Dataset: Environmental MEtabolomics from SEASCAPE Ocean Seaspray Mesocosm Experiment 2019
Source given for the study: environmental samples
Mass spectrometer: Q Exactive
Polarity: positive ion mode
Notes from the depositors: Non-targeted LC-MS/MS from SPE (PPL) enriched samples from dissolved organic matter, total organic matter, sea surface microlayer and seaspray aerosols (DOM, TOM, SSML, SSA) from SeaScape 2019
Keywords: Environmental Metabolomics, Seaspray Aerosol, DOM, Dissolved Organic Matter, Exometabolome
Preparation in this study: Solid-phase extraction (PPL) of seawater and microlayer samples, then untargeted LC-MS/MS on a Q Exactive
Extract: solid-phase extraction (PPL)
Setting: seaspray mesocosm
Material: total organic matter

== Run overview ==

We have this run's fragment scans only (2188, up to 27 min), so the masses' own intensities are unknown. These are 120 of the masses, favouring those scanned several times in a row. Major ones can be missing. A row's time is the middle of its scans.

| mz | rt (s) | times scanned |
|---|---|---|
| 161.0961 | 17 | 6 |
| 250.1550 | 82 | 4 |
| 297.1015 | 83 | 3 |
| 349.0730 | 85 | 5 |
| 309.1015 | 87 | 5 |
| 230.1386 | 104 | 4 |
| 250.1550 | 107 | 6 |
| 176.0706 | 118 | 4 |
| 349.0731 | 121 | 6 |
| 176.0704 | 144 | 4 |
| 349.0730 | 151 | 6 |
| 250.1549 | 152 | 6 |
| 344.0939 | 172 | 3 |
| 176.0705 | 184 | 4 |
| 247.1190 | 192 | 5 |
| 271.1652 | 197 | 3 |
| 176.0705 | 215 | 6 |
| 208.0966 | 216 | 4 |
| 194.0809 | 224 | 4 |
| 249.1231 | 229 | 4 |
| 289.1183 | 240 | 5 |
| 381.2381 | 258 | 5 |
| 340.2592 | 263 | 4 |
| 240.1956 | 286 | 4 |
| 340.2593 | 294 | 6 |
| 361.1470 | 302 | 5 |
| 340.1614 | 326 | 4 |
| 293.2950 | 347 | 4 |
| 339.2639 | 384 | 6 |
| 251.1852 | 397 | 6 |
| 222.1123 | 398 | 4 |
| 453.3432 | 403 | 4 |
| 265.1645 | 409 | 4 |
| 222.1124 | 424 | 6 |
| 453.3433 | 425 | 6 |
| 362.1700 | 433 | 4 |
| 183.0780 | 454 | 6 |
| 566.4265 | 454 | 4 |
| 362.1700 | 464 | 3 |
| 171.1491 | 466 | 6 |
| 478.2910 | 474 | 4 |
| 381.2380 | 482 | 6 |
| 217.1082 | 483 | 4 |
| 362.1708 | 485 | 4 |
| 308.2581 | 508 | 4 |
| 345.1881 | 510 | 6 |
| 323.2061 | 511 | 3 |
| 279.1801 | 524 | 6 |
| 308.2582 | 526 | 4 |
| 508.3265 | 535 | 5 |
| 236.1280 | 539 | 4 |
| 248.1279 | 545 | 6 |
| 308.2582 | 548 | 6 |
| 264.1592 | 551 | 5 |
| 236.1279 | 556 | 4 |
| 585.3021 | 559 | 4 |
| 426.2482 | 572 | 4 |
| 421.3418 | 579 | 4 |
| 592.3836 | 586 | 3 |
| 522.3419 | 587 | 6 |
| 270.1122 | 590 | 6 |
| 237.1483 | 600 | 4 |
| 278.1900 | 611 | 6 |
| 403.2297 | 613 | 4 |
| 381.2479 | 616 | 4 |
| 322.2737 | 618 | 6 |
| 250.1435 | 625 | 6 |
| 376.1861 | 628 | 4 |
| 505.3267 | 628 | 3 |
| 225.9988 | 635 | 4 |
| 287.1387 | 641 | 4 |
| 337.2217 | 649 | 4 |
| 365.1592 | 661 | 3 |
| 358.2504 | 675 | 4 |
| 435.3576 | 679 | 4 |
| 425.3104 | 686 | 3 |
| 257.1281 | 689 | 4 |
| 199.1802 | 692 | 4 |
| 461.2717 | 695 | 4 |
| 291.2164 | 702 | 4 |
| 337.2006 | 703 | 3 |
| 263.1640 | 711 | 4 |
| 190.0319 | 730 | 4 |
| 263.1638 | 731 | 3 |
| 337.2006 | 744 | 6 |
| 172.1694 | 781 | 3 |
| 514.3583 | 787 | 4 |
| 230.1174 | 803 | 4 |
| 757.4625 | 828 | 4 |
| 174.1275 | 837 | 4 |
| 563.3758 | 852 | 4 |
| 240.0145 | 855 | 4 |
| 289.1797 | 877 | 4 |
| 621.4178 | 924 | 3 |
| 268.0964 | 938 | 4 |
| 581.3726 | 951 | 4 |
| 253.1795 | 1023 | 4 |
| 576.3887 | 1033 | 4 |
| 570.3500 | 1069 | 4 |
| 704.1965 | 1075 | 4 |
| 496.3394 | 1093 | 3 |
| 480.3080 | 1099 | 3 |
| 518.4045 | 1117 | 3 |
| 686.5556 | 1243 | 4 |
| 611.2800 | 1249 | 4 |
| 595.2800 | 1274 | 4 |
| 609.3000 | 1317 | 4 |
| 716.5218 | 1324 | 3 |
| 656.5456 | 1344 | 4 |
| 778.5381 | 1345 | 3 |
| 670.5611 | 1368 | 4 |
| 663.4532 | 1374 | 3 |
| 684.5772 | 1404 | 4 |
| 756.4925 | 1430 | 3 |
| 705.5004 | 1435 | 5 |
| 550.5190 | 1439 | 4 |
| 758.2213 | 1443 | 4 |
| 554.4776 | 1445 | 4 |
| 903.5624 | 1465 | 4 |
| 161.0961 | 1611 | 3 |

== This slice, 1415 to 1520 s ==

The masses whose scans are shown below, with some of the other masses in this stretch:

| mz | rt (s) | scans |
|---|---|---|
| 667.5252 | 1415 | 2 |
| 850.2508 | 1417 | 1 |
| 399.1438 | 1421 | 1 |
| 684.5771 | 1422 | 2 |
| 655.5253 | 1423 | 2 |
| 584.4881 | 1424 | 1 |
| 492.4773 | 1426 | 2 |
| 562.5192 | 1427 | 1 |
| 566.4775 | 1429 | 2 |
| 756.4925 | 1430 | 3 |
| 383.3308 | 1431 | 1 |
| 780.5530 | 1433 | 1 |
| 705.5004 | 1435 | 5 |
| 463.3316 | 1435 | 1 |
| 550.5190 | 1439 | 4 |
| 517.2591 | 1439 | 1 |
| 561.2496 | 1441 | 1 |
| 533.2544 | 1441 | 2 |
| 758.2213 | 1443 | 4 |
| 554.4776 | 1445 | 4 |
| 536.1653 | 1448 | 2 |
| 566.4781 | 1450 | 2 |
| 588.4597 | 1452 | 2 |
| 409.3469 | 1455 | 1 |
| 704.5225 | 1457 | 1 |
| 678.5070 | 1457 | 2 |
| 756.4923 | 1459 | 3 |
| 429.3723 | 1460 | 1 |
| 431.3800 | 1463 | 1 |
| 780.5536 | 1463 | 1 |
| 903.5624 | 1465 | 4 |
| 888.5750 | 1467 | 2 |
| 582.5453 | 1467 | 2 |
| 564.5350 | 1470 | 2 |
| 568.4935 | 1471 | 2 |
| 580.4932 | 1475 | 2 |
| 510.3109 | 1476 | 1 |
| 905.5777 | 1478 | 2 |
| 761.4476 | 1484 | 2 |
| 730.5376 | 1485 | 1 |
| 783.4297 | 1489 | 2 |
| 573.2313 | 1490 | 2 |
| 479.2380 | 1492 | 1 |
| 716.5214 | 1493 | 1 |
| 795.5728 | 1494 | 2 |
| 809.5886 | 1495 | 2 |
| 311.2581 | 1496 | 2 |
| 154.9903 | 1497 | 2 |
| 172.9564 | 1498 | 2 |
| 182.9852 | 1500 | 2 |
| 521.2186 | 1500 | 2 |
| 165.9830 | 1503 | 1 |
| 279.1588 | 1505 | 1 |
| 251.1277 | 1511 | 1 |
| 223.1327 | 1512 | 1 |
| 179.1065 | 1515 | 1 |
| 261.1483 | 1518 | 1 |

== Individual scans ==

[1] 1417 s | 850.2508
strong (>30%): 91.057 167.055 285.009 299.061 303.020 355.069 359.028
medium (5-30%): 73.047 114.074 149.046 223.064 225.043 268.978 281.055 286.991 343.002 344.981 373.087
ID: Reads as siloxane background ion.

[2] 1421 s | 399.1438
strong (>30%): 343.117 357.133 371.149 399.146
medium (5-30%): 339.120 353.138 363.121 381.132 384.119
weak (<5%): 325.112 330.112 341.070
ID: Likely formula C22H22O7 ([M+H]+, ion C22H23O7+).
Peaks: m/z 399.146 C22H23O7+ (precursor); m/z 381.132 C22H21O6+ (loss of H2O); m/z 371.149 C21H23O6+ (loss of CO); m/z 363.121 C22H19O5+ (loss of 2 H2O); m/z 357.133 C20H21O6+ (loss of C2H2O); m/z 353.138 C21H21O5+ (loss of CH2O2); m/z 343.117 C19H19O6+ (loss of C3H4O)

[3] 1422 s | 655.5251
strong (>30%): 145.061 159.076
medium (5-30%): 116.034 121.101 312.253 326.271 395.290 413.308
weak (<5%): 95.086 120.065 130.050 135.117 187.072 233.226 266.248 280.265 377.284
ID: Likely formula C37H70N2O7 ([M+H]+, ion C37H71N2O7+). Class: Carboxylic acids and derivatives.
Peaks: m/z 395.290 C22H39N2O4+; m/z 312.253 C18H34NO3+; m/z 233.226 C17H29+; m/z 159.076 C6H11N2O3+; m/z 145.061 C5H9N2O3+; m/z 130.050 C5H8NO3+; m/z 121.101 C9H13+; m/z 120.065 C4H10NO3+; m/z 116.034 C4H6NO3+; m/z 95.086 C7H11+

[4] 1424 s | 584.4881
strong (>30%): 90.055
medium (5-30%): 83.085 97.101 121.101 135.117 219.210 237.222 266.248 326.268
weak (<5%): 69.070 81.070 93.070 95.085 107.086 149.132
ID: Best ion formula, uncertain: C34H66NO6+.
Peaks: m/z 326.268 C19H36NO3+; m/z 266.248 C17H32NO+; m/z 237.222 C16H29O+; m/z 219.210 C16H27+; m/z 149.132 C11H17+; m/z 135.117 C10H15+; m/z 121.101 C9H13+; m/z 97.101 C7H13+; m/z 95.085 C7H11+; m/z 90.055 C3H8NO2+; m/z 83.085 C6H11+; m/z 81.070 C6H9+

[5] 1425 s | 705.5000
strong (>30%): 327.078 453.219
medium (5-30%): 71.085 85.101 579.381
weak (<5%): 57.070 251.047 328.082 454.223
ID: Best ion formula, uncertain: C45H70O4P+. Class: Organic phosphoric acids and derivatives.
Peaks: m/z 453.219 C27H34O4P+; m/z 327.078 C18H16O4P+; m/z 85.101 C6H13+; m/z 71.085 C5H11+
Structure candidates for C45H69O4P [M+H]+, most likely first: tris(2-nonylphenyl) phosphate, CCCCCCCCCc1ccccc1OP(=O)(Oc1ccccc1CCCCCCCCC)Oc1ccccc1CCCCCCCCC 0.09; tris[2-(7-methyloctyl)phenyl] phosphate, CC(C)CCCCCCc1ccccc1OP(=O)(Oc1ccccc1CCCCCCC(C)C)Oc1ccccc1CCCCCCC(C)C 0.07; tris(4-nonylphenyl) phosphate, CCCCCCCCCc1ccc(OP(=O)(Oc2ccc(CCCCCCCCC)cc2)Oc2ccc(CCCCCCCCC)cc2)cc1 0.07; CCCCCCC(C)(C)c1ccc(OP(=O)(Oc2ccc(C(C)(C)CCCCCC)cc2)Oc2ccc(C(C)(C)CCCCCC)cc2)cc1 (in silico) 0.04; not listed 0.73

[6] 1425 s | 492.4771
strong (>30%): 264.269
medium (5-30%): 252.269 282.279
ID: Fragments are those of a ceramide. Mass fits Cer 18:1;O2/14:0, C32H63NO3, as [M+H-H2O]+.
Peaks: m/z 282.279 C18H36NO+; m/z 264.269 C18H34N+; m/z 252.269 C17H34N+

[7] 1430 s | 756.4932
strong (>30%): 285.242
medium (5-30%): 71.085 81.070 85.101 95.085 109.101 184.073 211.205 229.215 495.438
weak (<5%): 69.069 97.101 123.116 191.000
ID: Probably SQDG 28:0, C37H70O12S, as [M+NH4]+.
Peaks: m/z 285.242 C17H33O3+; m/z 229.215 C14H29O2+; m/z 211.205 C14H27O+; m/z 191.000 C6H7O5S+; m/z 109.101 C8H13+; m/z 95.085 C7H11+; m/z 85.101 C6H13+; m/z 81.070 C6H9+; m/z 71.085 C5H11+

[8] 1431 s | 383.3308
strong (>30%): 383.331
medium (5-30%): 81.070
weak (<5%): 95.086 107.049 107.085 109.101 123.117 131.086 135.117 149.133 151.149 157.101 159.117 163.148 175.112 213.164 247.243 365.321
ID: Likely formula C27H42O ([M+H]+, ion C27H43O+). Class: Steroids and steroid derivatives.
Peaks: m/z 383.331 C27H43O+ (precursor); m/z 247.243 C18H31+ (loss of C9H12O); m/z 213.164 C16H21+ (loss of C11H22O); m/z 175.112 C12H15O+; m/z 163.148 C12H19+; m/z 159.117 C12H15+; m/z 157.101 C12H13+; m/z 151.149 C11H19+; m/z 149.133 C11H17+; m/z 135.117 C10H15+; m/z 131.086 C10H11+; m/z 123.117 C9H15+; m/z 109.101 C8H13+; m/z 107.085 C8H11+; m/z 107.049 C7H7O+; m/z 95.086 C7H11+; m/z 81.070 C6H9+
Structure candidates, most likely first: 3,5-cholestadien-7-one, CC(C)CCCC(C)C1CCC2C3C(=O)C=C4C=CCCC4(C)C3CCC12C as [M+H]+ 0.51; CC(C)CCCC(C)C1CCC2C3=CC=C4CC(=O)CCC4(C)C3CCC21C as [M+H]+ 0.13; 7-Oxocholesterol, CC(C)CCCC(C)C1CCC2C3C(=O)C=C4CC(O)CCC4(C)C3CCC12C as [M+H-H2O]+ 0.04; CC(C)CCCC(C)C1CCC2C3C(C=O)=C4C=CCCC4(C)C3CCC12C as [M+H]+ 0.04; not listed 0.28

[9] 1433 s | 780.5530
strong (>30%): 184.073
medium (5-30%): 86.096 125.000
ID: phosphatidylcholine; PC 36:5; C44H78NO8P; [M+H]+.
Peaks: m/z 184.073 C5H15NO4P+; m/z 125.000 C2H6O4P+; m/z 86.096 C5H12N+

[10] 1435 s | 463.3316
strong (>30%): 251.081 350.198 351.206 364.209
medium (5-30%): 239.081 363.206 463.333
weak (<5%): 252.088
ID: Tentatively 1,4-bis(octylamino)anthracene-9,10-dione, CCCCCCCCNc1ccc(NCCCCCCCC)c2c1C(=O)c1ccccc1C2=O or a related isomer (C30H42N2O2, [M+H]+). Class: Anthracenes.
Peaks: m/z 463.333 C30H43N2O2+ (precursor); m/z 363.206 C23H27N2O2+ (loss of C7H16); m/z 351.206 C22H27N2O2+ (loss of C8H16); m/z 350.198 C22H26N2O2+•; m/z 251.081 C15H11N2O2+; m/z 239.081 C14H11N2O2+
Structure candidates for C30H42N2O2 [M+H]+, most likely first: 1,4-bis(octylamino)anthracene-9,10-dione, CCCCCCCCNc1ccc(NCCCCCCCC)c2c1C(=O)c1ccccc1C2=O 0.26; 1,4-bis(2-ethylhexylamino)anthracene-9,10-dione, CCCCC(CC)CNc1ccc(NCC(CC)CCCC)c2c1C(=O)c1ccccc1C2=O 0.26; not listed 0.48

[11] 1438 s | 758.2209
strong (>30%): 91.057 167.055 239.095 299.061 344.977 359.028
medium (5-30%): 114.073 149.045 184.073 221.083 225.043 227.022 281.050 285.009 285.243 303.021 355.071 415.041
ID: Reads as siloxane background ion.

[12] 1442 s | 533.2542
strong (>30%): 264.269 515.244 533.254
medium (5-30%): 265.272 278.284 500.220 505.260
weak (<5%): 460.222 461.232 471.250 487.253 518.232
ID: Best ion formula, uncertain: C33H33N4O3+.
Peaks: m/z 533.254 C33H33N4O3+ (precursor); m/z 515.244 C33H31N4O2+ (loss of H2O); m/z 505.260 C32H33N4O2+ (loss of CO)
Structure candidates for C33H32N4O3 [M+H]+, most likely first: C=CC1=C(C)C2=NC1=CC1=NC(=CC3=C(C)C4=C(O)C5(O)C(=O)CCC6C(=C5C4=N3)NC(=C2)C6C)C(CC)=C1C 0.13; not listed 0.87

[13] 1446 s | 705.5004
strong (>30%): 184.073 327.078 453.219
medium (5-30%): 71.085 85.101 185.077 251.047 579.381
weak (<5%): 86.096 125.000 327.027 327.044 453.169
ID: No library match. No confident formula. Small ions: 85.101 C6H13+, 71.085 C5H11+.

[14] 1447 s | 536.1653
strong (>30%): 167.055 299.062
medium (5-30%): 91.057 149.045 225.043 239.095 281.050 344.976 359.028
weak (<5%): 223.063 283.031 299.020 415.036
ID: Reads as siloxane background ion.

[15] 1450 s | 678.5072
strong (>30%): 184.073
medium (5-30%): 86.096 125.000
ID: phosphatidylcholine; PC 28:0; C36H72NO8P; [M+H]+.
Peaks: m/z 184.073 C5H15NO4P+; m/z 125.000 C2H6O4P+; m/z 86.096 C5H12N+

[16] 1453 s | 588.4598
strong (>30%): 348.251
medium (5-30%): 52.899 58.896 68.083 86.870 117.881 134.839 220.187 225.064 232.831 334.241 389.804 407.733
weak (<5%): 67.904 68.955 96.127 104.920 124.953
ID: Likely formula C34H63NO5 ([M+Na]+, ion C34H63NNaO5+). Class: Carboxylic acids and derivatives. This scan alone may not settle the call.
Peaks: m/z 348.251 C19H35NNaO3+
Structure candidates for C34H63NO5 [M+Na]+, most likely first: CC(C)CCCCCCCC=CCCC(=O)OC(CCCCCCCCCCCC(C)C)CC(=O)NCC(=O)O 0.28; CCCCCC=CCCCCCCCC(=O)OC(CCCCCCCC)CCCCCCCC(=O)NCC(=O)O 0.13; 2-[9-[(Z)-tetradec-9-enoyl]oxyoctadecanoylamino]acetic acid, CCCCC=CCCCCCCCC(=O)OC(CCCCCCCCC)CCCCCCCC(=O)NCC(=O)O 0.03; not listed 0.56

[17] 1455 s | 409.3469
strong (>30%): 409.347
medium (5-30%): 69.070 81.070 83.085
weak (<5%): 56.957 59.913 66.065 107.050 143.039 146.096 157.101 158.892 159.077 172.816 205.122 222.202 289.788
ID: Likely formula C29H44O ([M+H]+, ion C29H45O+). Class: Steroids and steroid derivatives. This scan alone may not settle the call.
Peaks: m/z 409.347 C29H45O+ (precursor); m/z 157.101 C12H13+; m/z 107.050 C7H7O+; m/z 83.085 C6H11+; m/z 81.070 C6H9+; m/z 69.070 C5H9+
Structure candidates for C29H44O [M+H]+, most likely first: CCC(C=CC(C)C1CCC2C3C(=O)C=C4C=CCCC4(C)C3CCC12C)C(C)C 0.07; CCC(C=CC(C)C1CCC2C3CC(=O)C4=CC=CCC4(C)C3CCC12C)C(C)C 0.04; not listed 0.89

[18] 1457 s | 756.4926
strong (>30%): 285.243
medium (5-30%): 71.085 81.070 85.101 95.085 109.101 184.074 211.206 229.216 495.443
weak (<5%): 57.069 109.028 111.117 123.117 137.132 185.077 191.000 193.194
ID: Probably SQDG 28:0, C37H70O12S, as [M+NH4]+.
Peaks: m/z 285.243 C17H33O3+; m/z 229.216 C14H29O2+; m/z 211.206 C14H27O+; m/z 123.117 C9H15+; m/z 109.101 C8H13+; m/z 95.085 C7H11+; m/z 85.101 C6H13+; m/z 81.070 C6H9+; m/z 71.085 C5H11+

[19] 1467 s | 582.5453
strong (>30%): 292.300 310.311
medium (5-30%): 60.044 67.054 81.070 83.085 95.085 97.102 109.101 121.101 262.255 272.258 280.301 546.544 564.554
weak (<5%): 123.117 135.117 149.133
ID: Likely formula C36H71NO4 ([M+H]+, ion C36H72NO4+).
Peaks: m/z 310.311 C20H40NO+; m/z 292.300 C20H38N+; m/z 272.258 C16H34NO2+; m/z 135.117 C10H15+; m/z 123.117 C9H15+; m/z 121.101 C9H13+; m/z 109.101 C8H13+; m/z 97.102 C7H13+; m/z 95.085 C7H11+; m/z 83.085 C6H11+; m/z 81.070 C6H9+; m/z 67.054 C5H7+; m/z 60.044 C2H6NO+

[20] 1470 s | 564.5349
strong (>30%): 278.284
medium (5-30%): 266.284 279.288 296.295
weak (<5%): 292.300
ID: Appears at about the same time as scan 19, and together they fit one molecule, C36H71NO4, as [M+H]+ there and [M+H-H2O]+ here. The ion is then C36H70NO3+.
Peaks: m/z 296.295 C19H38NO+; m/z 278.284 C19H36N+; m/z 266.284 C18H36N+

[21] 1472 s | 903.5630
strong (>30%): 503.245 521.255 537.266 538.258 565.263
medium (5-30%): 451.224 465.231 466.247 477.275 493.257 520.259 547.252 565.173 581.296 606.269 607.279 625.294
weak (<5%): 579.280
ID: Tentatively C=Cc1c(C)c2cc3nc(c4c5nc(cc6[nH]c(cc1[nH]2)c(C)c6CC)C(C)=C5C(=O)OC4(O)C(=O)OC)C(CCC(=O)OCC=C(C)CCCC(C)CCCC(C)CCCC(C)C)C3C or a related isomer (C55H74N4O7, [M+H]+). Class: Tetrapyrroles and derivatives. This scan alone may not settle the call.
Peaks: m/z 607.279 C37H39N2O6+; m/z 581.296 C31H41N4O7+; m/z 579.280 C31H39N4O7+; m/z 565.173 C31H25N4O7+; m/z 538.258 C34H36NO5+; m/z 537.266 C38H35NO2+•; m/z 521.255 C32H33N4O3+; m/z 520.259 C33H34N3O3+; m/z 503.245 C32H31N4O2+; m/z 493.257 C30H37O6+; m/z 477.275 C29H37N2O4+; m/z 466.247 C27H34N2O5+•; m/z 465.231 C31H31NO3+•

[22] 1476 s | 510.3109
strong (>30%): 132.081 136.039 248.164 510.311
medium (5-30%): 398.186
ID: [M+H]+ of C33H39N3O2, probably Cyasorb, CCCCCCCCOc1ccc(-c2nc(-c3ccc(C)cc3C)nc(-c3ccc(C)cc3C)n2)c(O)c1. Class: Phenol ethers.
Peaks: m/z 510.311 C33H40N3O2+ (precursor); m/z 398.186 C25H24N3O2+ (loss of C8H16); m/z 248.164 C15H22NO2+; m/z 136.039 C7H6NO2+; m/z 132.081 C9H10N+
Structure candidates for C33H39N3O2 [M+H]+, most likely first: Cyasorb, CCCCCCCCOc1ccc(-c2nc(-c3ccc(C)cc3C)nc(-c3ccc(C)cc3C)n2)c(O)c1 0.82; CCCCC(CC)COc1ccc(-c2nc(-c3ccc(C)cc3C)nc(-c3ccc(C)cc3C)n2)c(O)c1 0.03; not listed 0.15

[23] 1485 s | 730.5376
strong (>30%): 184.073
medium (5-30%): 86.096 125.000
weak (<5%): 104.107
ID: phosphatidylcholine; PC 32:2; C40H76NO8P; [M+H]+.
Peaks: m/z 184.073 C5H15NO4P+; m/z 125.000 C2H6O4P+; m/z 86.096 C5H12N+

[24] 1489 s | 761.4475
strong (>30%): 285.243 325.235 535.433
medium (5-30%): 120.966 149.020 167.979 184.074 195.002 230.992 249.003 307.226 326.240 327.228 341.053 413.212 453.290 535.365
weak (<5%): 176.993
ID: Likely formula C37H70O12S ([M+Na]+, ion C37H70NaO12S+). Class: Glycerolipids.
Peaks: m/z 535.433 C31H60NaO5+; m/z 535.365 C28H55O7S+; m/z 341.053 C11H17O10S+; m/z 325.235 C17H34NaO4+; m/z 307.226 C19H31O3+; m/z 285.243 C17H33O3+; m/z 149.020 C6H6NaO3+

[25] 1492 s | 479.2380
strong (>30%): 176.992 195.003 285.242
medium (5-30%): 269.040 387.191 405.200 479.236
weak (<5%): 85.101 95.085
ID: Tentatively the lipid LPG 14:0 (C20H41O9P, [M+Na]+).
Peaks: m/z 479.236 C20H41NaO9P+ (precursor); m/z 405.200 C17H35NaO7P+ (loss of C3H6O2); m/z 387.191 C17H33NaO6P+ (loss of C3H8O3); m/z 285.242 C17H33O3+ (loss of C3H8NaO6P); m/z 269.040 C6H15NaO8P+; m/z 195.003 C3H9NaO6P+; m/z 176.992 C3H7NaO5P+

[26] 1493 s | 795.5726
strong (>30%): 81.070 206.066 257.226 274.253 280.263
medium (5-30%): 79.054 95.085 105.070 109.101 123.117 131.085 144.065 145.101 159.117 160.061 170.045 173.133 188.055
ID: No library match. No confident formula. Small ions: 173.133 C13H17+, 170.045 C7H8NO4+, 160.061 C6H10NO4+, 159.117 C12H15+, 145.101 C11H13+, 144.065 C6H10NO3+, 131.085 C10H11+, 123.117 C9H15+, 109.101 C8H13+, 105.070 C8H9+, 95.085 C7H11+, 81.070 C6H9+, 79.054 C6H7+.

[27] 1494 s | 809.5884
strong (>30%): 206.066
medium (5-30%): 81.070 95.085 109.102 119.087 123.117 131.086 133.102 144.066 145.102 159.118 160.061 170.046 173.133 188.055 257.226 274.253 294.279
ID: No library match. No confident formula. Small ions: 131.086 C10H11+, 109.102 C8H13+, 95.085 C7H11+, 81.070 C6H9+.

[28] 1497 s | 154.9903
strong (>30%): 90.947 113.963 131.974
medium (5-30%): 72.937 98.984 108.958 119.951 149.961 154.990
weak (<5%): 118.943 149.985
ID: Reads as inorganic or metal-containing ion.

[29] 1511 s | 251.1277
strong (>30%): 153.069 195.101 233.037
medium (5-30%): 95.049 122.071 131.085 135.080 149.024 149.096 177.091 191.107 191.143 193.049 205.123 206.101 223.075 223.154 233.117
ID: Ion formula C14H19O4+; adduct and structure open.
Peaks: m/z 233.117 C14H17O3+ (loss of H2O); m/z 205.123 C13H17O2+ (loss of CH2O2); m/z 195.101 C11H15O3+ (loss of C3H4O); m/z 193.049 C10H9O4+ (loss of C4H10); m/z 191.107 C12H15O2+ (loss of C2H4O2); m/z 177.091 C11H13O2+ (loss of C3H6O2); m/z 153.069 C12H9+; m/z 149.096 C10H13O+ (loss of C4H6O3); m/z 149.024 C8H5O3+ (loss of C6H14O); m/z 135.080 C9H11O+ (loss of C5H8O3); m/z 131.085 C10H11+ (loss of C4H8O4); m/z 95.049 C6H7O+ (loss of C8H12O3)

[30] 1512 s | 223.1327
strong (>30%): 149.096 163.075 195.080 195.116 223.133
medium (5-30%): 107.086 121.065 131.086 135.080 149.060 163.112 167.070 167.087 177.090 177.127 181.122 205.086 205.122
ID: Likely formula C13H18O3 ([M+H]+, ion C13H19O3+).
Peaks: m/z 223.133 C13H19O3+ (precursor); m/z 205.122 C13H17O2+ (loss of H2O); m/z 181.122 C11H17O2+ (loss of C2H2O); m/z 177.127 C12H17O+ (loss of CH2O2); m/z 177.090 C11H13O2+ (loss of C2H6O); m/z 167.070 C9H11O3+ (loss of C4H8); m/z 163.112 C11H15O+ (loss of C2H4O2); m/z 163.075 C10H11O2+ (loss of C3H8O); m/z 149.096 C10H13O+ (loss of C3H6O2); m/z 149.060 C9H9O2+ (loss of C4H10O); m/z 135.080 C9H11O+ (loss of C4H8O2); m/z 131.086 C10H11+ (loss of C3H8O3); m/z 121.065 C8H9O+ (loss of C5H10O2); m/z 107.086 C8H11+ (loss of C5H8O3)

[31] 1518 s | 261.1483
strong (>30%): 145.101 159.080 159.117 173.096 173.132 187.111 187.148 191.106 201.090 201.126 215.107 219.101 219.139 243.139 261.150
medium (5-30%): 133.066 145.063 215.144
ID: Ion formula C16H21O3+; adduct and structure open.
Peaks: m/z 261.150 C16H21O3+ (precursor); m/z 243.139 C16H19O2+ (loss of H2O); m/z 219.139 C14H19O2+ (loss of C2H2O); m/z 219.101 C13H15O3+ (loss of C3H6); m/z 215.107 C14H15O2+ (loss of C2H6O); m/z 201.126 C14H17O+ (loss of C2H4O2); m/z 201.090 C13H13O2+ (loss of C3H8O); m/z 191.106 C12H15O2+ (loss of C4H6O); m/z 187.148 C14H19+ (loss of C2H2O3); m/z 187.111 C13H15O+ (loss of C3H6O2); m/z 173.132 C13H17+ (loss of C3H4O3); m/z 173.096 C12H13O+ (loss of C4H8O2); m/z 159.117 C12H15+ (loss of C4H6O3); m/z 159.080 C11H11O+ (loss of C5H10O2); m/z 145.101 C11H13+ (loss of C5H8O3); m/z 133.066 C9H9O+ (loss of C7H12O2)

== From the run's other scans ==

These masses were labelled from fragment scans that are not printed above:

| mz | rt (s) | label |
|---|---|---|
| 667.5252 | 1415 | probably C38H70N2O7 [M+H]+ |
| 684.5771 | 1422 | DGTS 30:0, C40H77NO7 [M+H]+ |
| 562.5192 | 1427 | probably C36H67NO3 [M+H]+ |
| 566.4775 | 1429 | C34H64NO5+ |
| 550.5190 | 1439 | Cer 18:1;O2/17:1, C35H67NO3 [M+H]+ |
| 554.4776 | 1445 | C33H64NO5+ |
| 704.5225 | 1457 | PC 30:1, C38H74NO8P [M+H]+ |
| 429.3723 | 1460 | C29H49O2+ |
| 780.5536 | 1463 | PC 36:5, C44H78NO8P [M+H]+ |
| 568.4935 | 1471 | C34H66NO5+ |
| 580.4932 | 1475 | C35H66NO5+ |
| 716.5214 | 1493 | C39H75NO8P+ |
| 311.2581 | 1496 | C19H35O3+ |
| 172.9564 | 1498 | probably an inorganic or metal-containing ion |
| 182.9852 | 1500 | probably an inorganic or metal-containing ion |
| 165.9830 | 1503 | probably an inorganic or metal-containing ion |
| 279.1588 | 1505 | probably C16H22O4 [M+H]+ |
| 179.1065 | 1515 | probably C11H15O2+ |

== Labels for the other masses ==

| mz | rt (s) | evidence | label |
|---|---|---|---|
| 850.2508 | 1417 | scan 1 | probably a siloxane background ion |
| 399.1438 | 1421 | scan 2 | probably C22H22O7 [M+H]+ |
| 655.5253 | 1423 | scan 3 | probably C37H70N2O7 [M+H]+ |
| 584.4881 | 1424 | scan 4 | tentatively C34H66NO6+ |
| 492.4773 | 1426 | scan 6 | Cer 18:1;O2/14:0, C32H63NO3 [M+H-H2O]+ |
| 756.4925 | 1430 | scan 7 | likely SQDG 28:0, C37H70O12S [M+NH4]+ |
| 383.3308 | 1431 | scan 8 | probably C27H42O [M+H]+ |
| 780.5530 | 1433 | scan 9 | PC 36:5, C44H78NO8P [M+H]+ |
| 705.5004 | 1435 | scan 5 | tentatively C45H70O4P+ |
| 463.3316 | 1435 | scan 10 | tentatively 1,4-bis(octylamino)anthracene-9,10-dione or an isomer, C30H42N2O2 [M+H]+, usually a lab contaminant |
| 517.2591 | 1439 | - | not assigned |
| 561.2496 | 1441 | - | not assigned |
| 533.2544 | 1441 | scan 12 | tentatively C33H33N4O3+ |
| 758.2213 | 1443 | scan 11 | probably a siloxane background ion |
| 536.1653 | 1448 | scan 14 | probably a siloxane background ion |
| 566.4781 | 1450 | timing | probably [M+H]+ of the molecule that gives 588.4597 (C34H63NO5) |
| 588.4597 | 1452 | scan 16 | probably C34H63NO5 [M+Na]+ |
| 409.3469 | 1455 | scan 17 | probably C29H44O [M+H]+ |
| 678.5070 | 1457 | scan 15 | PC 28:0, C36H72NO8P [M+H]+ |
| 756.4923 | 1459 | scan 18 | likely SQDG 28:0, C37H70O12S [M+NH4]+ |
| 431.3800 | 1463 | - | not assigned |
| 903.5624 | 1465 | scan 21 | tentatively C=Cc1c(C)c2cc3nc(c4c5nc(cc6[nH]c(cc1[nH]2)c(C)c6CC)C(C)=C5C(=O)OC4(O)C(=O)OC)C(CCC(=O)OCC=C(C)CCCC(C)CCCC(C)CCCC(C)C)C3C or an isomer, C55H74N4O7 [M+H]+ |
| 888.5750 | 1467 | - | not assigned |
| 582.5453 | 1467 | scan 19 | probably C36H71NO4 [M+H]+ |
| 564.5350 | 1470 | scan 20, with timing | probably [M+H-H2O]+ of the molecule that gives 582.5453 (C36H71NO4) |
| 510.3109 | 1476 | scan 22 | likely Cyasorb, C33H39N3O2 [M+H]+, usually a lab contaminant |
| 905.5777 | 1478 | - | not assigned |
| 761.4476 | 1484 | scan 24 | probably C37H70O12S [M+Na]+ |
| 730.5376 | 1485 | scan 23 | PC 32:2, C40H76NO8P [M+H]+ |
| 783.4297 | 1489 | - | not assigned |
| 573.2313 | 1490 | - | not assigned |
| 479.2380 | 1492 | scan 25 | tentatively LPG 14:0, C20H41O9P [M+Na]+ |
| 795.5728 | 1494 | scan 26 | not assigned |
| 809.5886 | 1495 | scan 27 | not assigned |
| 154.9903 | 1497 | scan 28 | probably an inorganic or metal-containing ion |
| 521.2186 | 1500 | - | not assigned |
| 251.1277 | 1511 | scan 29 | C14H19O4+ |
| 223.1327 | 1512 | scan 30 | probably C13H18O3 [M+H]+ |
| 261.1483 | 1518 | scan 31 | C16H21O3+ |

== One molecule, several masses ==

- At 1452 s, 2 masses probably come from one molecule, C34H63NO5: 588.4597 [M+Na]+ and 566.4781 [M+H]+.
- At 1467 s, 2 masses probably come from one molecule, C36H71NO4: 582.5453 [M+H]+ and 564.5350 [M+H-H2O]+.